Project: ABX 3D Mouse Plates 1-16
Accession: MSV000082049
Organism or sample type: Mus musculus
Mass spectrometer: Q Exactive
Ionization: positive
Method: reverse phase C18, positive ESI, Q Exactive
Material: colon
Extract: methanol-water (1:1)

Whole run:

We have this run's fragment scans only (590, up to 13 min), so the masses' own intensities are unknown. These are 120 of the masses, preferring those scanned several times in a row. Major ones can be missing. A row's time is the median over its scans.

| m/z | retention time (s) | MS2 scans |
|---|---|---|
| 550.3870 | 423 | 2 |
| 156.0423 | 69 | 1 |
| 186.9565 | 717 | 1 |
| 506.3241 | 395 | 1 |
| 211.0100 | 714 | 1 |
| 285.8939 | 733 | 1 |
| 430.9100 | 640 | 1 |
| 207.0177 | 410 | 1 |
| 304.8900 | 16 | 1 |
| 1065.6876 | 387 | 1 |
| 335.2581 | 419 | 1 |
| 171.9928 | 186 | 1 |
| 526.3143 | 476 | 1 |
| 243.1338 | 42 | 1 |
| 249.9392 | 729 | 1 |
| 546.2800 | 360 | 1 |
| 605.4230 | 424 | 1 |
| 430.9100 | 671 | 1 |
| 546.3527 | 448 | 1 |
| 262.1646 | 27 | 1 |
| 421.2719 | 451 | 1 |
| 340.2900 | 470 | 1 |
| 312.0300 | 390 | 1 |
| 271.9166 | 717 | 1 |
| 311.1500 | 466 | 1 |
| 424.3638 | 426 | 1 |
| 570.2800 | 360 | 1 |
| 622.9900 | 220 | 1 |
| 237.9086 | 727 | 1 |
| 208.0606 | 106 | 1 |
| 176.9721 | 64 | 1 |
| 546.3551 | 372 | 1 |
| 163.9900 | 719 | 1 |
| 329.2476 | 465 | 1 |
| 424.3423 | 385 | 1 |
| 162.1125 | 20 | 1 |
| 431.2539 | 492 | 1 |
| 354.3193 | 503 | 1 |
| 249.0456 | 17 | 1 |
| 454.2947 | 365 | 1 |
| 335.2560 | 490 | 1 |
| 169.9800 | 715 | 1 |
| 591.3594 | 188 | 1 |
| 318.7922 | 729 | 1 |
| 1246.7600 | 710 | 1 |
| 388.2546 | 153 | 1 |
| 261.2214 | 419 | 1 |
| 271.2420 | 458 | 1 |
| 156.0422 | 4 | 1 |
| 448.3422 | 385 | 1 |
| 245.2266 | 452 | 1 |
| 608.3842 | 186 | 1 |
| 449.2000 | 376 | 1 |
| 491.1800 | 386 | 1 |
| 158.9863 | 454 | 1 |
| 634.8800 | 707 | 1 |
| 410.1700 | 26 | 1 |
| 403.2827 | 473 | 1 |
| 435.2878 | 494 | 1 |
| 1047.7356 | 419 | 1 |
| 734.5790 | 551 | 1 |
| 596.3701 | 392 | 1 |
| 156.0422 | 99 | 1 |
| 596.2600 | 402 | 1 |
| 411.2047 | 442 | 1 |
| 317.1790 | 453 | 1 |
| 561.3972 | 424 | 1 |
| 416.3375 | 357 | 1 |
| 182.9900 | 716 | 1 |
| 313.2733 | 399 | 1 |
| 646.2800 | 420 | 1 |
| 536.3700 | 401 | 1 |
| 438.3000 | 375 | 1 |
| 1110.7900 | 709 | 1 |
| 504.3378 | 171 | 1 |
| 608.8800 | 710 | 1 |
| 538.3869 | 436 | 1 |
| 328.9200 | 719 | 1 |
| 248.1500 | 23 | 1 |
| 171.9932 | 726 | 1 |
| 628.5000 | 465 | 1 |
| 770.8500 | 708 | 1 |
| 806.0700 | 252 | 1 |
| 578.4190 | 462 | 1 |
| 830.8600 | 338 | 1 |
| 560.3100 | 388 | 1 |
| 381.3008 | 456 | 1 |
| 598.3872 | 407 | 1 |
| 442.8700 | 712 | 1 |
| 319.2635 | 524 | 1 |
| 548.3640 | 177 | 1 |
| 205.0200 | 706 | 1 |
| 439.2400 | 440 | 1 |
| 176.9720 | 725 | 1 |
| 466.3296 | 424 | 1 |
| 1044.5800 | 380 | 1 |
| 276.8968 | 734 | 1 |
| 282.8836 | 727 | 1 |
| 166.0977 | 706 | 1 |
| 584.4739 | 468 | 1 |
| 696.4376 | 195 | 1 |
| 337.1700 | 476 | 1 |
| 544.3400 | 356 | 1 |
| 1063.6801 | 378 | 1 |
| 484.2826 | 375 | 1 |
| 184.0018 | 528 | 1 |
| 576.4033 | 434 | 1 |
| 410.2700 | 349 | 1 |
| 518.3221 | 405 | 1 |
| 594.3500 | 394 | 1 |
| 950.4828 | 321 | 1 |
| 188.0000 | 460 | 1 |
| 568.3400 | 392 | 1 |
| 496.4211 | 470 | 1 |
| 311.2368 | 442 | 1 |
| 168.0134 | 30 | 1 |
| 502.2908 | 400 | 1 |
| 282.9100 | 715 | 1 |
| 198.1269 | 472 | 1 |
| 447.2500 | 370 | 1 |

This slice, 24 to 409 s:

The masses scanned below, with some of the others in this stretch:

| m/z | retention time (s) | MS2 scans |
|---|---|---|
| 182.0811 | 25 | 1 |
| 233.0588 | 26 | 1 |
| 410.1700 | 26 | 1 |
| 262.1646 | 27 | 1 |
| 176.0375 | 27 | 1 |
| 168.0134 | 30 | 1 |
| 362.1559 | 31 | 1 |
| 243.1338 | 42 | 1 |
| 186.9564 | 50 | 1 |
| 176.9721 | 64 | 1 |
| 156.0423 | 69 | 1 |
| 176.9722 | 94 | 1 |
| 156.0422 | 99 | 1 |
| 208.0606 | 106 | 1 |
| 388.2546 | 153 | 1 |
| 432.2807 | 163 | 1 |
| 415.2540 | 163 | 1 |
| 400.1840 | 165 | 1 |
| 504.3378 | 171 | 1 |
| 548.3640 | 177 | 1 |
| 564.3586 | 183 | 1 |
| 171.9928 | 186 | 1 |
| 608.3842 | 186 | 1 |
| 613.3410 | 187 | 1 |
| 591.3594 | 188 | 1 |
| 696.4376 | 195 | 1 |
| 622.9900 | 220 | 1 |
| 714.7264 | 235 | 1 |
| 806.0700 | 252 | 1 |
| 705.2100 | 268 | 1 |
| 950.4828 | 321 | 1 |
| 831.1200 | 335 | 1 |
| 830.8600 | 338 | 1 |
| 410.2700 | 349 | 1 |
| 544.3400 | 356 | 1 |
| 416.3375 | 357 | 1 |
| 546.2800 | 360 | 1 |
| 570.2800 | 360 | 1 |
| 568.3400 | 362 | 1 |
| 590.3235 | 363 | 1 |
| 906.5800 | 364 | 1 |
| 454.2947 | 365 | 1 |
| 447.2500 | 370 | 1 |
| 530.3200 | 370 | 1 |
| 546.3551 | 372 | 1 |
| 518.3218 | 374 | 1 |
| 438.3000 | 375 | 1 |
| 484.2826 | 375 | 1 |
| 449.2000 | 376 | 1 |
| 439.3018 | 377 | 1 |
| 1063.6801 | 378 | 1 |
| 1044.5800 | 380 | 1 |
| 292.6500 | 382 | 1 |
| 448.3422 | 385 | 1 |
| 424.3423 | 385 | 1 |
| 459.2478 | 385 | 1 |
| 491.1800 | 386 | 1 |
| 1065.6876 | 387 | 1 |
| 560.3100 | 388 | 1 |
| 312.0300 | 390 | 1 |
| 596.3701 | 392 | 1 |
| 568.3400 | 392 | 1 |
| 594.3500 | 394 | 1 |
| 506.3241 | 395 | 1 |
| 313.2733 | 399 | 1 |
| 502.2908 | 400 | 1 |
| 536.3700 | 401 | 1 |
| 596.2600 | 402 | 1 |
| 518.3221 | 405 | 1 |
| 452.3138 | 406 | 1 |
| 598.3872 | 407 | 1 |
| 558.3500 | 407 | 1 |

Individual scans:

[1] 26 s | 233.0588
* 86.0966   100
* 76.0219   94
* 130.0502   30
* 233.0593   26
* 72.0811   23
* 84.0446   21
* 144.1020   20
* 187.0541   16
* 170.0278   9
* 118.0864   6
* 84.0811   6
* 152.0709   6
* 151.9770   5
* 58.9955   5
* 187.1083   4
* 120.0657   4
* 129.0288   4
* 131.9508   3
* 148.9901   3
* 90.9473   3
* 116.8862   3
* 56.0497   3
Ion formula C8H13N2O4S+; adduct and structure open. Estimated probability 0.99. Likely class: Carboxylic acids and derivatives.
Structure candidates for C8H14N2O5S [M+H-H2O]+, most likely first:
- 0.05 Cys-Glu, NC(CS)C(=O)NC(CCC(=O)O)C(=O)O
- 0.04 gamma-Glutamylcysteine, NC(CCC(=O)NC(CS)C(=O)O)C(=O)O
- 0.04 NC(CCC(=O)OC(=O)C(N)CS)C(=O)O
- 0.87 something else
Assigned peaks:
- 233.0593: C8H13N2O4S+ (precursor)
- 187.0541: C7H11N2O2S+ loss of CH2O2
- 170.0278: C7H8NO2S+ loss of CH5NO2
- 152.0709: C8H10NO2+ loss of H3NO2S
- 130.0502: C5H8NO3+
- 118.0864: C5H12NO2+
- 86.0966: C5H12N+
- 84.0811: C5H10N+
- 84.0446: C4H6NO+
- 76.0219: C2H6NS+
- 72.0811: C4H10N+
- 58.9955: C2H3S+

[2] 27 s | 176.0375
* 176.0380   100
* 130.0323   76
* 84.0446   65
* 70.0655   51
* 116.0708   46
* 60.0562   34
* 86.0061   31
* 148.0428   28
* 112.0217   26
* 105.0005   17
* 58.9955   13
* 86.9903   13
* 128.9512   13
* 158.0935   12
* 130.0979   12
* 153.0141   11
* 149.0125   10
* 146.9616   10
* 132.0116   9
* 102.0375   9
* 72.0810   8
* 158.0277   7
Ion formula C6H10NO3S+; adduct and structure open. Estimated probability 0.99. Likely class: Carboxylic acids and derivatives.
Assigned peaks:
- 176.0380: C6H10NO3S+ (precursor)
- 158.0277: C6H8NO2S+ loss of H2O
- 148.0428: C5H10NO2S+ loss of CO
- 132.0116: C4H6NO2S+ loss of C2H4O
- 130.0323: C5H8NOS+ loss of CH2O2
- 116.0708: C5H10NO2+ loss of COS
- 112.0217: C5H6NS+ loss of CH2O2 + H2O
- 105.0005: C3H5O2S+ loss of C3H5NO
- 102.0375: C4H8NS+ loss of C2H2O3
- 86.9903: C3H3OS+ loss of C3H7NO2
- 86.0061: C3H4NS+ loss of C3H6O3
- 84.0446: C4H6NO+ loss of C2H4O2S
- 72.0810: C4H10N+
- 70.0655: C4H8N+
- 58.9955: C2H3S+

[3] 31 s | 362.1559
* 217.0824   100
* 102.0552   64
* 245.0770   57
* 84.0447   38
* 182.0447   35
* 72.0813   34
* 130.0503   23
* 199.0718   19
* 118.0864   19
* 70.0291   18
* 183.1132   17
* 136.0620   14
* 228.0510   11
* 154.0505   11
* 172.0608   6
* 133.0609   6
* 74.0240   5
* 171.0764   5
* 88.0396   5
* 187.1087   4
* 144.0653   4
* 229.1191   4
Ion C14H24N3O8+, likely [M+H]+ of C14H23N3O8; structure open. Estimated probability 0.96.
Structure candidates for C14H23N3O8 [M+H]+, most likely first:
- 0.45 Asp-Glu-Val, CC(C)C(NC(=O)C(CCC(=O)O)NC(=O)C(N)CC(=O)O)C(=O)O
- 0.55 something else
Assigned peaks:
- 245.0770: C9H13N2O6+
- 228.0510: C9H10NO6+
- 217.0824: C8H13N2O5+
- 199.0718: C8H11N2O4+
- 187.1087: C8H15N2O3+
- 183.1132: C9H15N2O2+
- 182.0447: C8H8NO4+
- 172.0608: C7H10NO4+
- 171.0764: C7H11N2O3+
- 154.0505: C7H8NO3+
- 144.0653: C6H10NO3+
- 133.0609: C4H9N2O3+
- 130.0503: C5H8NO3+
- 118.0864: C5H12NO2+
- 102.0552: C4H8NO2+
- 88.0396: C3H6NO2+
- 84.0447: C4H6NO+
- 74.0240: C2H4NO2+
- 72.0813: C4H10N+
- 70.0291: C3H4NO+

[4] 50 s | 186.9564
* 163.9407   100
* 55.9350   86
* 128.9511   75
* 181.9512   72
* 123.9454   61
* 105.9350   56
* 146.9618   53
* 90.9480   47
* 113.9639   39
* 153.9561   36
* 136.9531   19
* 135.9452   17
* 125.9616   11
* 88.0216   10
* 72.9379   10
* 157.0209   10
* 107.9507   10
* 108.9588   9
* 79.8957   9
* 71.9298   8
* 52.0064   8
Likely inorganic or metal-containing ion. Estimated probability 0.80.

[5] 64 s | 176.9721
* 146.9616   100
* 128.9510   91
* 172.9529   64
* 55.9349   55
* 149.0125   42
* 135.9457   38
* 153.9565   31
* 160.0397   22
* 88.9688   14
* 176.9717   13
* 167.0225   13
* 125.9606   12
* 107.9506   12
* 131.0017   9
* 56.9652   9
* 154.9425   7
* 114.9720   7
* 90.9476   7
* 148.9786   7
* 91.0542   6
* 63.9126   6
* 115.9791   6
Likely inorganic or metal-containing ion. Estimated probability 0.65.

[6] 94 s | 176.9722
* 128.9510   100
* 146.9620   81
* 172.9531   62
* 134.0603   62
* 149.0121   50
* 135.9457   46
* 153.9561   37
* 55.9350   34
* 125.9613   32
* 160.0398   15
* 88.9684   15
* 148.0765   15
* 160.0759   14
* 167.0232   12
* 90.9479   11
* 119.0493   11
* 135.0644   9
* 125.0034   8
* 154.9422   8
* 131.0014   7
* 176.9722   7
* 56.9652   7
Likely inorganic or metal-containing ion. A better scan would help confirm this. Estimated probability 0.78.

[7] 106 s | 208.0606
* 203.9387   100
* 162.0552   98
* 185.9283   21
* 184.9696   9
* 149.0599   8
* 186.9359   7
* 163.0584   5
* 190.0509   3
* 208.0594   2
Ion C10H10NO4+, likely [M+H]+ of C10H9NO4; structure open. Some main peaks are unassigned, so the spectrum may be mixed.

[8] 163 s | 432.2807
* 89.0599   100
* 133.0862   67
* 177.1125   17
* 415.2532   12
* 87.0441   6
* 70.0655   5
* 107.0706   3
Likely Nonaethylene glycol, OCCOCCOCCOCCOCCOCCOCCOCCOCCO (C18H38O10, [M+NH4]+). Estimated probability 0.88. Likely class: Organooxygen compounds.
Structure candidates for C18H38O10 [M+NH4]+, most likely first:
- 0.88 Nonaethylene glycol, OCCOCCOCCOCCOCCOCCOCCOCCOCCO
- 0.12 something else
Assigned peaks:
- 415.2532: C18H39O10+ loss of NH3
- 177.1125: C8H17O4+ from *CCOCCOCCOCCO
- 133.0862: C6H13O3+ from *CCOCCOCCO
- 89.0599: C4H9O2+ from *CCOCCO
- 87.0441: C4H7O2+

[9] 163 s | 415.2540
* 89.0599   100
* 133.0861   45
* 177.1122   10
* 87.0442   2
Comes out with scan 8, and the two masses fit one molecule, C18H38O10, as [M+NH4]+ there and [M+H]+ here. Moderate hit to Nonaethylene glycol, C(COCCOCCOCCOCCOCCOCCOCCO)OCCO; C18H38O10 as [M+H]+. The formula is firmer than the structure.
Assigned peaks:
- 177.1122: C8H17O4+
- 133.0861: C6H13O3+
- 89.0599: C4H9O2+
- 87.0442: C4H7O2+

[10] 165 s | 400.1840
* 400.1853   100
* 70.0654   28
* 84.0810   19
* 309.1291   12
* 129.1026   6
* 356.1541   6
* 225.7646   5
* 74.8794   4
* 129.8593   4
Ion C19H27N3NaO5+, likely [M+Na]+ of C19H27N3O5; structure open. Another ion of the same compound would help confirm this. Estimated probability 0.93.
Assigned peaks:
- 400.1853: C19H27N3NaO5+ (precursor)
- 309.1291: C12H20N3NaO5+•
- 129.1026: C6H13N2O+
- 84.0810: C5H10N+
- 70.0654: C4H8N+

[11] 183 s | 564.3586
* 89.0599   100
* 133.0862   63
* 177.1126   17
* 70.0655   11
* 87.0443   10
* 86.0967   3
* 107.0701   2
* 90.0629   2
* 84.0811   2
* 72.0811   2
Ion formula C24H54NO13+; adduct and structure open. Estimated probability 1.00. Likely class: Organooxygen compounds.
Assigned peaks:
- 177.1126: C8H17O4+
- 133.0862: C6H13O3+
- 89.0599: C4H9O2+
- 87.0443: C4H7O2+

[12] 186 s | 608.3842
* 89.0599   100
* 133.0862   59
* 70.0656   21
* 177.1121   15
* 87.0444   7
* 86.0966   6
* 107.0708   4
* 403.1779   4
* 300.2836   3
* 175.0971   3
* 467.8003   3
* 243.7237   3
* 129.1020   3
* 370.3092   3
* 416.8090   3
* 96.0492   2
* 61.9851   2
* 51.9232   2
Ion formula C26H58NO14+; adduct and structure open. Estimated probability 0.99. Likely class: Organooxygen compounds.
Assigned peaks:
- 177.1121: C8H17O4+
- 133.0862: C6H13O3+
- 89.0599: C4H9O2+
- 87.0444: C4H7O2+

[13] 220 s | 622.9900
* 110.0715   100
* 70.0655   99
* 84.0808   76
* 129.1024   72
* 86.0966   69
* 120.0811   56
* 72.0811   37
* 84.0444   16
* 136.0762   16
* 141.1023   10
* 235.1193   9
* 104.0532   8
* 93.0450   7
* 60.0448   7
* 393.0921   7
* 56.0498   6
Low-mass fragments fit 141.1023 C7H13N2O+, 136.0762 C8H10NO+, 129.1024 C6H13N2O+, 120.0811 C8H10N+, 110.0715 C5H8N3+, 93.0450 C5H5N2+, 86.0966 C5H12N+, 84.0808 C5H10N+, 84.0444 C4H6NO+, 72.0811 C4H10N+, 70.0655 C4H8N+, 60.0448 C2H6NO+, 56.0498 C3H6N+.

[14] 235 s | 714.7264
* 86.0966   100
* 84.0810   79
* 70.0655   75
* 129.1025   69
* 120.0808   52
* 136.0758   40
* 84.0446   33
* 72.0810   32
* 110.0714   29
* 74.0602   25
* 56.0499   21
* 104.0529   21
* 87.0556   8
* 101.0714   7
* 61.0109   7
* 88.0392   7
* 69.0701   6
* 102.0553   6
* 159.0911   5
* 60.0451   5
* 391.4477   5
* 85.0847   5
Low-mass fragments fit 136.0758 C8H10NO+, 129.1025 C6H13N2O+, 120.0808 C8H10N+, 110.0714 C5H8N3+, 102.0553 C4H8NO2+, 101.0714 C4H9N2O+, 88.0392 C3H6NO2+, 87.0556 C3H7N2O+, 86.0966 C5H12N+, 84.0810 C5H10N+, 84.0446 C4H6NO+, 74.0602 C3H8NO+, 72.0810 C4H10N+, 70.0655 C4H8N+, 69.0701 C5H9+, 56.0499 C3H6N+.

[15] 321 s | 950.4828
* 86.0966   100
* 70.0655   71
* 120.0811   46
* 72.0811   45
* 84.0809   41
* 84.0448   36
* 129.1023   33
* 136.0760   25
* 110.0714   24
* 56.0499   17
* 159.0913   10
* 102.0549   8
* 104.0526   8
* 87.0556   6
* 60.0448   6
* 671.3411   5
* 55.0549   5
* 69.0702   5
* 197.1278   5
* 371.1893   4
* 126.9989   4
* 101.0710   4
Low-mass fragments fit 159.0913 C10H11N2+, 136.0760 C8H10NO+, 129.1023 C6H13N2O+, 120.0811 C8H10N+, 110.0714 C5H8N3+, 102.0549 C4H8NO2+, 87.0556 C3H7N2O+, 86.0966 C5H12N+, 84.0809 C5H10N+, 84.0448 C4H6NO+, 72.0811 C4H10N+, 70.0655 C4H8N+, 60.0448 C2H6NO+, 56.0499 C3H6N+.

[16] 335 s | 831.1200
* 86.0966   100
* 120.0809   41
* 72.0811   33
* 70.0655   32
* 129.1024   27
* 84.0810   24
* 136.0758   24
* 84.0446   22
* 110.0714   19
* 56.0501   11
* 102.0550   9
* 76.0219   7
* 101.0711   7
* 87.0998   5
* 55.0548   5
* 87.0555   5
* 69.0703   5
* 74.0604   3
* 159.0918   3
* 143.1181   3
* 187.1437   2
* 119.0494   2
Low-mass fragments fit 136.0758 C8H10NO+, 129.1024 C6H13N2O+, 120.0809 C8H10N+, 110.0714 C5H8N3+, 102.0550 C4H8NO2+, 101.0711 C4H9N2O+, 87.0555 C3H7N2O+, 86.0966 C5H12N+, 84.0810 C5H10N+, 84.0446 C4H6NO+, 72.0811 C4H10N+, 70.0655 C4H8N+, 69.0703 C5H9+, 56.0501 C3H6N+, 55.0548 C4H7+.

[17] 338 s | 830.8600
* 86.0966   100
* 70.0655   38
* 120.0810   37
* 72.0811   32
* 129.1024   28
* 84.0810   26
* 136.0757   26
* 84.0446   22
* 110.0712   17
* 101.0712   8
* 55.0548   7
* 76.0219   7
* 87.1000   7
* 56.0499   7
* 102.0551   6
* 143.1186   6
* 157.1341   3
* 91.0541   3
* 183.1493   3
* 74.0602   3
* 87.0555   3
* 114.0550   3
Low-mass fragments fit 143.1186 C7H15N2O+, 136.0757 C8H10NO+, 129.1024 C6H13N2O+, 120.0810 C8H10N+, 110.0712 C5H8N3+, 102.0551 C4H8NO2+, 101.0712 C4H9N2O+, 86.0966 C5H12N+, 84.0810 C5H10N+, 84.0446 C4H6NO+, 72.0811 C4H10N+, 70.0655 C4H8N+, 56.0499 C3H6N+, 55.0548 C4H7+.

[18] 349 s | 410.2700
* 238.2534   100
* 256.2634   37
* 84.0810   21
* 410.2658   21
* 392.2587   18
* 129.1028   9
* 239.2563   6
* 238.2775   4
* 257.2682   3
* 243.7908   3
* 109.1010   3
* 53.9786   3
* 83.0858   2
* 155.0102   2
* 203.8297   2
Formula C26H35NO3 ([M+H]+), rings plus double bonds: 10. No structure assigned.
Assigned peaks:
- 410.2658: C26H36NO3+ (precursor)
- 392.2587: C26H34NO2+ loss of H2O
- 84.0810: C5H10N+

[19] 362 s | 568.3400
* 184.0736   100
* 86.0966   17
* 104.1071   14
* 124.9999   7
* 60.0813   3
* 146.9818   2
Probably LPC 22:6, C30H50NO7P, as [M+H]+. Estimated probability 0.84.
Assigned peaks:
- 184.0736: C5H15NO4P+
- 124.9999: C2H6O4P+
- 104.1071: C5H14NO+
- 86.0966: C5H12N+

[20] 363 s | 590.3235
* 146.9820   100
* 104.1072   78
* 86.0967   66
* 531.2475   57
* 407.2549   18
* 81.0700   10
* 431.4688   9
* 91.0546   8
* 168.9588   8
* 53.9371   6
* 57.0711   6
Elutes with scan 19, and together they fit one molecule, C30H50NO7P, as [M+H]+ there and [M+Na]+ here. Tentatively the lipid LPC 22:6 (C30H50NO7P, [M+Na]+). Estimated probability 0.60.
Assigned peaks:
- 531.2475: C27H41NaO7P+ loss of C3H9N
- 146.9820: C2H5NaO4P+
- 104.1072: C5H14NO+
- 91.0546: C7H7+
- 86.0967: C5H12N+
- 81.0700: C6H9+

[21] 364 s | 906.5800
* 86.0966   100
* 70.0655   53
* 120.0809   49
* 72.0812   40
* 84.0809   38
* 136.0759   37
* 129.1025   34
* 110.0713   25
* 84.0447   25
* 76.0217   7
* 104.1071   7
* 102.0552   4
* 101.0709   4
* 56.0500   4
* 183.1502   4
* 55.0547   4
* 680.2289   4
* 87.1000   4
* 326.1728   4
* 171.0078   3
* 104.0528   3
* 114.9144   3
Low-mass fragments fit 136.0759 C8H10NO+, 129.1025 C6H13N2O+, 120.0809 C8H10N+, 110.0713 C5H8N3+, 104.1071 C5H14NO+, 86.0966 C5H12N+, 84.0809 C5H10N+, 84.0447 C4H6NO+, 72.0812 C4H10N+, 70.0655 C4H8N+.

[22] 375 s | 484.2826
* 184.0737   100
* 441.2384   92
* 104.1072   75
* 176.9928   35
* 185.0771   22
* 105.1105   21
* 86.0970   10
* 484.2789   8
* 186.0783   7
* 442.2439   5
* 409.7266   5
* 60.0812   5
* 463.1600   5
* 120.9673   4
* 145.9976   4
Ion formula C23H44NNaO6P+; adduct and structure open. Estimated probability 0.98.
Assigned peaks:
- 484.2789: C23H44NNaO6P+ (precursor)
- 441.2384: C21H39NaO6P+ loss of C2H5N
- 176.9928: C3H7NaO5P+
- 104.1072: C5H14NO+
- 86.0970: C5H12N+
- 60.0812: C3H10N+

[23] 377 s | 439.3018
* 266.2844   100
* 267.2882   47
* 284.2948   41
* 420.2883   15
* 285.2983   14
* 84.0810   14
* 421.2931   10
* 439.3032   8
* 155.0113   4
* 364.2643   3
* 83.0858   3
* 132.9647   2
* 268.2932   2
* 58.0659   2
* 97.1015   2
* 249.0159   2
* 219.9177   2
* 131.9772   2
Lipid LPE O-16:1 (C21H44NO6P, [M+H]+); chains and positions are not fixed. What was isolated is the M+1 isotope of that ion. Estimated probability 0.91.

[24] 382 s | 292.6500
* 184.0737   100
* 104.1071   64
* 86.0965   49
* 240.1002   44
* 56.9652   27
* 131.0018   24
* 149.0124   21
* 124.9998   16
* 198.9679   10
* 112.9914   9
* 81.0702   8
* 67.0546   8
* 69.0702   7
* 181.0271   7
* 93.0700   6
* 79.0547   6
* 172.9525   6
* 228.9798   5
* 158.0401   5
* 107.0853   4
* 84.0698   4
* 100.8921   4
Low-mass fragments fit 86.0965 C5H12N+, 81.0702 C6H9+, 79.0547 C6H7+, 69.0702 C5H9+, 67.0546 C5H7+.

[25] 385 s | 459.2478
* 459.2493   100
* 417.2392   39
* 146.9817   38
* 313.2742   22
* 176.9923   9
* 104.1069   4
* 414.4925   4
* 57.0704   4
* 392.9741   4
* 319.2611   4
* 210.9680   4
Ion formula C21H41NaO7P+; adduct and structure open. Another ion of the same compound would help confirm this. Estimated probability 0.95.
Assigned peaks:
- 459.2493: C21H41NaO7P+ (precursor)
- 417.2392: C19H39NaO6P+ loss of C2H2O
- 319.2611: C19H36NaO2+
- 313.2742: C19H37O3+
- 176.9923: C3H7NaO5P+
- 146.9817: C2H5NaO4P+
- 57.0704: C4H9+

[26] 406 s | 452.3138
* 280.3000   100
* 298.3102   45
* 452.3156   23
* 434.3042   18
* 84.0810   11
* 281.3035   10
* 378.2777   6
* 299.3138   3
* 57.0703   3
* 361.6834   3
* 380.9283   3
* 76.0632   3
Tentatively the lipid LPE O-17:1 (C22H46NO6P, [M+H]+). Estimated probability 0.64.
Assigned peaks:
- 452.3156: C22H47NO6P+ (precursor)
- 434.3042: C22H45NO5P+ loss of H2O
- 378.2777: C19H41NO4P+ loss of C3H6O2
- 298.3102: C19H40NO+
- 280.3000: C19H38N+
- 84.0810: C5H10N+

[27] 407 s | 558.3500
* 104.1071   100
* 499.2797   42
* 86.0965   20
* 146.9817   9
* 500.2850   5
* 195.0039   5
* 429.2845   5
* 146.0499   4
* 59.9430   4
Low-mass fragments fit 104.1071 C5H14NO+, 86.0965 C5H12N+.

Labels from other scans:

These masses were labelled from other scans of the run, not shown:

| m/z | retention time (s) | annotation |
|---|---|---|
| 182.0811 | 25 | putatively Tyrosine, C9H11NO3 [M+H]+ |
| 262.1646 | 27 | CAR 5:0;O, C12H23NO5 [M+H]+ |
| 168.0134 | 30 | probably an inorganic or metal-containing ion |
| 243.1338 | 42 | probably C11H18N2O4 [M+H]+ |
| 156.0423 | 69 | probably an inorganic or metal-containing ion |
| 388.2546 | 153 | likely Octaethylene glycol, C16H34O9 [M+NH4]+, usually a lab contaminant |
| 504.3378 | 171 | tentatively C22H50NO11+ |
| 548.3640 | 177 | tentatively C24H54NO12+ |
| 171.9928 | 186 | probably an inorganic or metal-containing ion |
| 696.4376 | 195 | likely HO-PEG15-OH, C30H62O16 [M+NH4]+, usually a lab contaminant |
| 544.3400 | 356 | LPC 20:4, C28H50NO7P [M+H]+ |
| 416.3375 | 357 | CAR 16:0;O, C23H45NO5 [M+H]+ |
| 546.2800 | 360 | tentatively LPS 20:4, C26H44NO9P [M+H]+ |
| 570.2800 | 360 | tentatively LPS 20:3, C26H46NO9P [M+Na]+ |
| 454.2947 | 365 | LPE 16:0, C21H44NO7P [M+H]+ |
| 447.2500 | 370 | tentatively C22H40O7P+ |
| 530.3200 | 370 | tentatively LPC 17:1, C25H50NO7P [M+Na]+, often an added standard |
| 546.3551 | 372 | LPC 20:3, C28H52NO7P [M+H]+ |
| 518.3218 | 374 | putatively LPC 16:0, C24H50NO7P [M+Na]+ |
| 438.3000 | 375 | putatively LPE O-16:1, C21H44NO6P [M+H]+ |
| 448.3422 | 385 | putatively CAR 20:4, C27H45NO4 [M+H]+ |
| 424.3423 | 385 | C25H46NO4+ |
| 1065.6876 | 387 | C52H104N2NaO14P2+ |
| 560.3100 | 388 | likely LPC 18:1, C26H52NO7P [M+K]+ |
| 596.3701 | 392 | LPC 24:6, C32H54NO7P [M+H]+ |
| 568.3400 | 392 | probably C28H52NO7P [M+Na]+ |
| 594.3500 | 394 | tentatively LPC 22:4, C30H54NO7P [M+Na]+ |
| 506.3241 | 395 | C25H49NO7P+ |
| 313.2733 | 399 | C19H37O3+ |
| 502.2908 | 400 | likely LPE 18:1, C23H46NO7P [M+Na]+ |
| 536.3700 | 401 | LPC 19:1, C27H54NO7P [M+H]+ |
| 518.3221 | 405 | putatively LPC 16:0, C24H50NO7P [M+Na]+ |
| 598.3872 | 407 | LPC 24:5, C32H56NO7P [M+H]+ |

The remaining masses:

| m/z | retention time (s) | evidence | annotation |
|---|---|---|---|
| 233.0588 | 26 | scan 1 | C8H13N2O4S+ |
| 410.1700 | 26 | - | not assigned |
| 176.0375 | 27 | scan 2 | C6H10NO3S+ |
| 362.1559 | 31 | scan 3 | probably C14H23N3O8 [M+H]+ |
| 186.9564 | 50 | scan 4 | probably an inorganic or metal-containing ion |
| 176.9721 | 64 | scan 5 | probably an inorganic or metal-containing ion |
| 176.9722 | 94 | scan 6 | probably an inorganic or metal-containing ion |
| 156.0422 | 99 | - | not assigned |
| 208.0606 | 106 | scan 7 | probably C10H9NO4 [M+H]+ (the spectrum may be mixed) |
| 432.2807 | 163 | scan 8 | likely Nonaethylene glycol, C18H38O10 [M+NH4]+, usually a lab contaminant |
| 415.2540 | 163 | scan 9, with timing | probably [M+H]+ of the molecule that gives 432.2807 (likely Nonaethylene glycol), usually a lab contaminant |
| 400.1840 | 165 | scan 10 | probably C19H27N3O5 [M+Na]+ |
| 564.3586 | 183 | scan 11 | C24H54NO13+, in a PEG-type series, so probably a contaminant |
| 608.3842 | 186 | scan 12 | C26H58NO14+, in a PEG-type series, so probably a contaminant |
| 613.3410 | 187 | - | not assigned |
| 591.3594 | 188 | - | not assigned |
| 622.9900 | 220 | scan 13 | not assigned |
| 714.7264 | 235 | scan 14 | not assigned |
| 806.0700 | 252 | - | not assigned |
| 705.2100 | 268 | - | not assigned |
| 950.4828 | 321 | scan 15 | not assigned |
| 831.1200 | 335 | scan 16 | not assigned |
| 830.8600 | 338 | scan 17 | not assigned |
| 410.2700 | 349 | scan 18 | probably C26H35NO3 [M+H]+ |
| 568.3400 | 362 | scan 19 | likely LPC 22:6, C30H50NO7P [M+H]+ |
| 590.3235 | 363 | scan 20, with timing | probably [M+Na]+ of the molecule that gives 568.3400 (likely LPC 22:6) |
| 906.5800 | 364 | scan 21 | not assigned |
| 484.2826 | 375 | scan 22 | C23H44NNaO6P+ |
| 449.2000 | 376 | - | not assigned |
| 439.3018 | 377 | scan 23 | perhaps an isotope peak of C21H45NO6P+ |
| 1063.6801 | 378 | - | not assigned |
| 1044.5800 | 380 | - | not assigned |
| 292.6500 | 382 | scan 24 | not assigned |
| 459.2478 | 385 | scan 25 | probably C21H41NaO7P+ |
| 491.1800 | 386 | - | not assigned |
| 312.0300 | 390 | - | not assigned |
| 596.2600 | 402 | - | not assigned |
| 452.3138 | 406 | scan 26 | tentatively LPE O-17:1, C22H46NO6P [M+H]+ |
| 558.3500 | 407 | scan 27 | not assigned |

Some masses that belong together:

- At 163 s, 2 masses probably come from one molecule, likely Nonaethylene glycol (C18H38O10), usually a lab contaminant: 432.2807 [M+NH4]+ and 415.2540 [M+H]+.
- At 362 s, 2 masses probably come from one molecule, likely LPC 22:6 (C30H50NO7P): 568.3400 [M+H]+ and 590.3235 [M+Na]+.